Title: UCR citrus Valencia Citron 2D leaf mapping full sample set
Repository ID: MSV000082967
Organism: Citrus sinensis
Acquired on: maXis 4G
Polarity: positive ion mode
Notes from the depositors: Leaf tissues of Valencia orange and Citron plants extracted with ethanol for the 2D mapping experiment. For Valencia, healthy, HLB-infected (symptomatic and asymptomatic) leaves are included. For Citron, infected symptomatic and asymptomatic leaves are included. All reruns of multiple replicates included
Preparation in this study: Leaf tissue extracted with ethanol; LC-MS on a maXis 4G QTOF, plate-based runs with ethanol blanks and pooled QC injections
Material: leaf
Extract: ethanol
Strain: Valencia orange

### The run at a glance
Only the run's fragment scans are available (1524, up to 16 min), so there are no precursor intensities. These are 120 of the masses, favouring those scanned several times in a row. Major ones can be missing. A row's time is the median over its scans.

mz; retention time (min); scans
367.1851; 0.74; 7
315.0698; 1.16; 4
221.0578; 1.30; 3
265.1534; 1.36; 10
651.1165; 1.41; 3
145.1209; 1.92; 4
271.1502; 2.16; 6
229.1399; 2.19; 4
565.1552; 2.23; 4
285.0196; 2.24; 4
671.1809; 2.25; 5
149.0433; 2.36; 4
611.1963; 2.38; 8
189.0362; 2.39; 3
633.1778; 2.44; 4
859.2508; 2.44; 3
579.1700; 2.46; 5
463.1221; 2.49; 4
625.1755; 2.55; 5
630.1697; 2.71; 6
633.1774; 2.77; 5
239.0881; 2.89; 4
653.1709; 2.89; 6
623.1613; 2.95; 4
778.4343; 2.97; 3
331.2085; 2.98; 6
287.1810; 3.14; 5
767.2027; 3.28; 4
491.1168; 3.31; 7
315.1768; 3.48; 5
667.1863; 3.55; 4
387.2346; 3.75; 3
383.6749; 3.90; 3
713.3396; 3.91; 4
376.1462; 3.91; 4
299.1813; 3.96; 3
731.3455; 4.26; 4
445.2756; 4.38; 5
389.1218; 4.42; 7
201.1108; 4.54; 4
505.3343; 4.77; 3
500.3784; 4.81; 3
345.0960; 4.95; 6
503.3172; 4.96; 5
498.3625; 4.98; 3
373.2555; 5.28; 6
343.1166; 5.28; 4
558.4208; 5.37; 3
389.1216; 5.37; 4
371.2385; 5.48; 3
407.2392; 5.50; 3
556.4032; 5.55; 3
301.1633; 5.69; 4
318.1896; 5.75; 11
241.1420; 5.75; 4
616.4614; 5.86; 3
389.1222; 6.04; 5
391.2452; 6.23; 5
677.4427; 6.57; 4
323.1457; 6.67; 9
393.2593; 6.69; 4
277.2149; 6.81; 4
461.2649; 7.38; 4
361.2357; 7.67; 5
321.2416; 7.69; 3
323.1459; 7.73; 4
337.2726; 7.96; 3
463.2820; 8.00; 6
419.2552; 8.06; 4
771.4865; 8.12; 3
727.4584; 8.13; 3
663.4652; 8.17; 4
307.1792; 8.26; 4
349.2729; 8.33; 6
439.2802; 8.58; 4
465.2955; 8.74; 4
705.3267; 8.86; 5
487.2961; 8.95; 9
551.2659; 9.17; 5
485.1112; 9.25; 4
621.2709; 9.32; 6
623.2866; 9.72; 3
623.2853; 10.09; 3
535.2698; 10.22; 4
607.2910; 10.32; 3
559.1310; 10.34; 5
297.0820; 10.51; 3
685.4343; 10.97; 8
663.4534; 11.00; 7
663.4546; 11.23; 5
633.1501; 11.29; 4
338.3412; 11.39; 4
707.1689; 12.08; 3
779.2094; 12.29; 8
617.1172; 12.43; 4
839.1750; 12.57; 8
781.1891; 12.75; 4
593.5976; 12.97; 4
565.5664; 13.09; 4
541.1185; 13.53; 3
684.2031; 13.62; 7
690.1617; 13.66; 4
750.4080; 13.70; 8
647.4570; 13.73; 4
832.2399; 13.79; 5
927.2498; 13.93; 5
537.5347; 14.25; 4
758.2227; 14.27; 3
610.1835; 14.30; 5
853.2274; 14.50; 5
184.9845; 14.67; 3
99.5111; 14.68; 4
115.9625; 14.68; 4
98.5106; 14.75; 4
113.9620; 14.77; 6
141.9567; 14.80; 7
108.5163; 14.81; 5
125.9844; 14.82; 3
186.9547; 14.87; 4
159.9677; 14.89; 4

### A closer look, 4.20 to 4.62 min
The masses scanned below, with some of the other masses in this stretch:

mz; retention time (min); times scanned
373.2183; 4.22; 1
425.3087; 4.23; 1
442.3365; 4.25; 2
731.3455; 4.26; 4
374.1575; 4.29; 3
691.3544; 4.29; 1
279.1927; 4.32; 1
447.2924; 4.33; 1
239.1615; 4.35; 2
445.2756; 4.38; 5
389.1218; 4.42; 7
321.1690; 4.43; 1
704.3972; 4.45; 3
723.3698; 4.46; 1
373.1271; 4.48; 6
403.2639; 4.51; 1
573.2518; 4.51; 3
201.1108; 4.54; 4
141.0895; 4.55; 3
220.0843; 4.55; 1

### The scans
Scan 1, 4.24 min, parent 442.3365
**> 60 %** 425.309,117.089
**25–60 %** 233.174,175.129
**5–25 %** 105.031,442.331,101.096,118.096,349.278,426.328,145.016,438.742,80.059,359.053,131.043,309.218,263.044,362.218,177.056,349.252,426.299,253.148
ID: Likely PPG (7), CC(O)COC(C)COC(C)COC(C)COC(C)COC(C)COC(C)CO (C21H44O8, [M+NH4]+). Estimated probability 0.71.
Candidates for C21H44O8 [M+NH4]+, with the chance of each: 71% PPG (7), CC(O)COC(C)COC(C)COC(C)COC(C)COC(C)COC(C)CO; 29% something else
Annotated peaks: 101.096 C6H13O+; 117.089 C6H13O2+; 233.174 C12H25O4+; 425.309 C21H45O8+ loss of NH3

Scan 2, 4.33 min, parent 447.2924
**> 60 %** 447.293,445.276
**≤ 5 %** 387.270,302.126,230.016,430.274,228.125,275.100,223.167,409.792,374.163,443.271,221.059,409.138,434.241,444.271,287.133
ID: Appears at about the same time as scan 1, and the two masses fit one molecule, C21H44O8, as [M+NH4]+ there and [M+Na]+ here. So this ion is probably C21H44NaO8+.

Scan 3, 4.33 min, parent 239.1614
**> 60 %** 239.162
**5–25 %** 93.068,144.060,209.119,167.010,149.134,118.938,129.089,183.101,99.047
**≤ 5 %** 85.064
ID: The ion is C12H24NaO3+. This ion alone may not settle the call.

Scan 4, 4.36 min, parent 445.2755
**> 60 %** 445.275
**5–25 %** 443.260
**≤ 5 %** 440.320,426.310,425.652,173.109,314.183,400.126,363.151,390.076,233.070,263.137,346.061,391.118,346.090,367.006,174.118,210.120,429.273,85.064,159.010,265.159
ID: Ion formula probably C21H42NaO8+. This ion alone may not settle the call.

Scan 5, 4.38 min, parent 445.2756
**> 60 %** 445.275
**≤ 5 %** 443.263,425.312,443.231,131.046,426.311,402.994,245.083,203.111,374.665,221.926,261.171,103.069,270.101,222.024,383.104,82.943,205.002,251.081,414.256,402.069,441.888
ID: Ion formula probably C21H42NaO8+. This ion alone may not settle the call.

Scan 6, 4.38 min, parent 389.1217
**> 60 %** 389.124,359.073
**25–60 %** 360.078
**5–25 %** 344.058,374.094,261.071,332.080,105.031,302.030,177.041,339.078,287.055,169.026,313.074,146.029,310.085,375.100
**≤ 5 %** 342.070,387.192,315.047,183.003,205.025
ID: C20H21O8+; most likely C20H20O8 as [M+H]+. No structure assigned.

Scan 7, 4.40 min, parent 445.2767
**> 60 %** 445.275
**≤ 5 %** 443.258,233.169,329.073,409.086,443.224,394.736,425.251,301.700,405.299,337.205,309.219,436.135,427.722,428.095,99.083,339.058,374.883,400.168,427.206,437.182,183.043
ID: Ion formula probably C21H42NaO8+. This ion alone may not settle the call.

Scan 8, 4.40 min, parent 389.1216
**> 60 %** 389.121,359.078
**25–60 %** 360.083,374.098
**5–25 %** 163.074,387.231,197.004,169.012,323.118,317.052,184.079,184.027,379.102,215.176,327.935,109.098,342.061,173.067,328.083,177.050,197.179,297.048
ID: C20H21O8+; most likely C20H20O8 as [M+H]+. No structure assigned. Estimated probability 0.81.
Annotated peaks: 163.074 C10H11O2+; 169.012 C7H5O5+; 359.078 C18H15O8+ loss of C2H6; 389.121 precursor

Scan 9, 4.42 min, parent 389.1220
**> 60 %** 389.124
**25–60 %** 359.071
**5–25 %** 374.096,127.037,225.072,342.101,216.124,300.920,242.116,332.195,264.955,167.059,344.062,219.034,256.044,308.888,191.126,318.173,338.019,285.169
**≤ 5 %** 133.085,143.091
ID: Ion formula probably C20H21O8+. A better scan would help confirm this.

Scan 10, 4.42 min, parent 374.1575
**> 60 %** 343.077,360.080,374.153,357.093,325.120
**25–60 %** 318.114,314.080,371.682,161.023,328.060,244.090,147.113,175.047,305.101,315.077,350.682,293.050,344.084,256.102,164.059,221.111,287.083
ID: Unassigned.

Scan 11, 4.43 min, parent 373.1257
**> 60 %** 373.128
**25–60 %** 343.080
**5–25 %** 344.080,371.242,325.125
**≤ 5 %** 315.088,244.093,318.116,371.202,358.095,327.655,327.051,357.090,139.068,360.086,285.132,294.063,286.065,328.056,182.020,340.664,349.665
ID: C20H21O7+; most likely C20H20O7 as [M+H]+. No structure assigned. A better scan would help confirm this. Estimated probability 0.91.
Candidates for C20H20O7 [M+H]+, with the chance of each: 9% Tangeritin, COc1ccc(-c2cc(=O)c3c(OC)c(OC)c(OC)c(OC)c3o2)cc1; 5% Auranetin, COc1ccc(-c2oc3c(OC)c(OC)c(OC)cc3c(=O)c2OC)cc1; 5% 3,4',5,6,8-Pentamethoxyflavone, COc1ccc(-c2oc3c(OC)cc(OC)c(OC)c3c(=O)c2OC)cc1; 81% something else
Annotated peaks: 315.088 C17H15O6+ loss of C3H6O; 343.080 C18H15O7+ loss of C2H6; 373.128 precursor

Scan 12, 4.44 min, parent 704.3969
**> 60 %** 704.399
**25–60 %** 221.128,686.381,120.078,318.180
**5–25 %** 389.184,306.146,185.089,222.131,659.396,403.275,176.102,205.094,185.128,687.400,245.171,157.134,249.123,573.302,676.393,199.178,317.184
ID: C34H54N7O9+; most likely C34H53N7O9 as [M+H]+. No structure assigned. A better scan would help confirm this. Estimated probability 0.83.
Annotated peaks: 157.134 C8H17N2O+; 176.102 C6H14N3O3+; 185.128 C9H17N2O2+; 221.128 C12H17N2O2+; 245.171 C9H21N6O2+; 249.123 C13H17N2O3+; 317.184 C18H25N2O3+; 318.180 C17H24N3O3+; 389.184 C19H25N4O5+; 403.275 C27H35N2O+; 686.381 C34H52N7O8+ loss of H2O; 704.399 precursor

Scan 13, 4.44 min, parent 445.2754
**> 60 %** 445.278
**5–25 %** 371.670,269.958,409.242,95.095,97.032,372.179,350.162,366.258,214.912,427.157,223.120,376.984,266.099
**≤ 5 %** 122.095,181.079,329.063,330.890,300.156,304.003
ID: Ion formula probably C21H42NaO8+. This ion alone may not settle the call.

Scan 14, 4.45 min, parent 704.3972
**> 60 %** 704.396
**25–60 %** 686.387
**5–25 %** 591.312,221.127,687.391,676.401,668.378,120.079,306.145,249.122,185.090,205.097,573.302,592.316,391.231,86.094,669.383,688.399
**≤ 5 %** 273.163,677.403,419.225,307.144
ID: C34H54N7O9+; most likely C34H53N7O9 as [M+H]+. No structure assigned. Estimated probability 0.88. Likely class: Carboxylic acids and derivatives.
Annotated peaks: 120.079 C8H10N+; 205.097 C11H13N2O2+; 221.127 C12H17N2O2+; 249.122 C13H17N2O3+; 273.163 C21H21+; 307.144 C19H19N2O2+; 668.378 C34H50N7O7+ loss of 2 H2O; 676.401 C33H54N7O8+ loss of CO; 686.387 C34H52N7O8+ loss of H2O; 704.396 precursor

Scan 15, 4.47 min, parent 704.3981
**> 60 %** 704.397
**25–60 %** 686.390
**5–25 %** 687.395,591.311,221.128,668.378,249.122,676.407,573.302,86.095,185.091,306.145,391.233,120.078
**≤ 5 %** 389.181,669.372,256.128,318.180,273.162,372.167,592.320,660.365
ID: C34H54N7O9+; most likely C34H53N7O9 as [M+H]+. No structure assigned. Estimated probability 0.86.
Annotated peaks: 86.095 C5H12N+; 185.091 C8H13N2O3+; 221.128 C12H17N2O2+; 249.122 C13H17N2O3+; 273.162 C21H21+; 318.180 C17H24N3O3+; 660.365 C32H50N7O8+ loss of C2H4O; 668.378 C34H50N7O7+ loss of 2 H2O; 686.390 C34H52N7O8+ loss of H2O; 704.397 precursor

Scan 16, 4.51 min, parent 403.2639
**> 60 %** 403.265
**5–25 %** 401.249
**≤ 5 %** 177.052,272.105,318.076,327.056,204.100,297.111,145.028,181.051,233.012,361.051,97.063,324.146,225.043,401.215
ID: Ion formula probably C19H40NaO7+. This ion alone may not settle the call.

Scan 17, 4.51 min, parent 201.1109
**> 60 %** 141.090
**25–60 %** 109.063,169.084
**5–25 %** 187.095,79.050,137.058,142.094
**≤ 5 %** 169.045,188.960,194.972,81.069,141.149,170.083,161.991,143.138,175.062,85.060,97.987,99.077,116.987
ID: The ion is C10H17O4+. A better scan would help confirm this. Estimated probability 0.98.
Candidates for C10H16O4 [M+H]+, with the chance of each: 20% dimethyl cyclohexanedicarboxylate, COC(=O)C1CCC(C(=O)OC)CC1; 5% dimethyl 2-methyl-5-methylidenehexanedioate, C=C(CCC(C)C(=O)OC)C(=O)OC; 75% something else
Annotated peaks: 141.090 C8H13O2+ loss of C2H4O2; 169.084 C9H13O3+ loss of CH4O; 187.095 C9H15O4+ loss of CH2

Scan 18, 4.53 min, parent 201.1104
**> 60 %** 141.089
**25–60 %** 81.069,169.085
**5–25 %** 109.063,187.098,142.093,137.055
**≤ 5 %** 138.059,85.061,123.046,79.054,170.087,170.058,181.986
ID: The ion is C10H17O4+. A better scan would help confirm this. Some main peaks are unassigned, so the spectrum may be mixed.

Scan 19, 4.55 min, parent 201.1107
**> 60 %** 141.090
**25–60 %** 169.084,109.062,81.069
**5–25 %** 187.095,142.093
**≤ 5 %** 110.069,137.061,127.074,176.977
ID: The ion is C10H17O4+. A better scan would help confirm this. Estimated probability 0.97.
Candidates for C10H16O4 [M+H]+, with the chance of each: 20% dimethyl cyclohexanedicarboxylate, COC(=O)C1CCC(C(=O)OC)CC1; 5% dimethyl 2-methyl-5-methylidenehexanedioate, C=C(CCC(C)C(=O)OC)C(=O)OC; 75% something else
Annotated peaks: 81.069 C6H9+; 141.090 C8H13O2+ loss of C2H4O2; 187.095 C9H15O4+ loss of CH2

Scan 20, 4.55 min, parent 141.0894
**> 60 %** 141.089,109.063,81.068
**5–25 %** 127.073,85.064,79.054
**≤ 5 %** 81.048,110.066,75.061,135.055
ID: Mass differences fit CH4O to 109.063, C2H4O2 to 81.068. By mass alone: 79.054 C6H7+.

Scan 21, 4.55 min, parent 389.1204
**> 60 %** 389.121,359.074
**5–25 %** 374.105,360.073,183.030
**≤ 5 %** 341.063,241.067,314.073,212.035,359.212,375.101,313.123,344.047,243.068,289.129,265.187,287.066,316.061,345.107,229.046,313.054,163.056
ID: C20H21O8+; most likely C20H20O8 as [M+H]+. No structure assigned. A better scan would help confirm this. Estimated probability 0.78.
Annotated peaks: 341.063 C18H13O7+; 359.074 C18H15O8+ loss of C2H6; 389.121 precursor

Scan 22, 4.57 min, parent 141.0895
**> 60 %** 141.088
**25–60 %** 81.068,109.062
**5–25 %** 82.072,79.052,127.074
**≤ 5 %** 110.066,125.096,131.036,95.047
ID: Mass differences fit CH4O to 109.062, C2H4O2 to 81.068.

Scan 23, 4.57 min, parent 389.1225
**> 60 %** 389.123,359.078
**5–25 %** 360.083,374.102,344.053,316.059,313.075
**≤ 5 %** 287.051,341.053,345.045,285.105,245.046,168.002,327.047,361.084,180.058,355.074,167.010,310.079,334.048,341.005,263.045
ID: C20H21O8+; most likely C20H20O8 as [M+H]+. No structure assigned. A better scan would help confirm this. Estimated probability 0.89.
Annotated peaks: 359.078 C18H15O8+ loss of C2H6; 389.123 precursor

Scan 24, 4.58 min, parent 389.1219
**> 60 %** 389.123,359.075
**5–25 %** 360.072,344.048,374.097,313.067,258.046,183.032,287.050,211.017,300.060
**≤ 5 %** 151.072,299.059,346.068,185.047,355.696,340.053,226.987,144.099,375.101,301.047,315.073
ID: C20H21O8+; most likely C20H20O8 as [M+H]+. No structure assigned. Estimated probability 0.87.
Annotated peaks: 359.075 C18H15O8+ loss of C2H6; 389.123 precursor

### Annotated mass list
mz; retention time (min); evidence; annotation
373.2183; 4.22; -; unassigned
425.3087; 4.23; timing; probably [M+H]+ of the molecule that gives 442.3365 (likely PPG (7)), usually a lab contaminant
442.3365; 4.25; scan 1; likely PPG (7), C21H44O8 [M+NH4]+, usually a lab contaminant
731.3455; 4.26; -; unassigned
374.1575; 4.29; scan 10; unassigned
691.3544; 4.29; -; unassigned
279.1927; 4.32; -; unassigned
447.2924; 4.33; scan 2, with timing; probably [M+Na]+ of the molecule that gives 442.3365 (likely PPG (7)), usually a lab contaminant
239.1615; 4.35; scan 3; probably C12H24NaO3+
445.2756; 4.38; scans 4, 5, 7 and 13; tentatively C21H42NaO8+
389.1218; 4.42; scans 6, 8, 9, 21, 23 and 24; probably C20H20O8 [M+H]+
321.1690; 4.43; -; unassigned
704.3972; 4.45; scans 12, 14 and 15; probably C34H53N7O9 [M+H]+
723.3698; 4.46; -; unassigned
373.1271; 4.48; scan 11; probably C20H20O7 [M+H]+
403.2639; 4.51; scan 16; tentatively C19H40NaO7+
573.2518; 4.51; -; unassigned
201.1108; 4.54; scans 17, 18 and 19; probably C10H17O4+
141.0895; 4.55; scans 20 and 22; unassigned
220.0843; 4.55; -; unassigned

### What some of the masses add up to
- At 4.25 min, 3 masses probably come from one molecule, likely PPG (7) (C21H44O8), usually a lab contaminant: 442.3365 [M+NH4]+, 425.3087 [M+H]+ and 447.2924 [M+Na]+.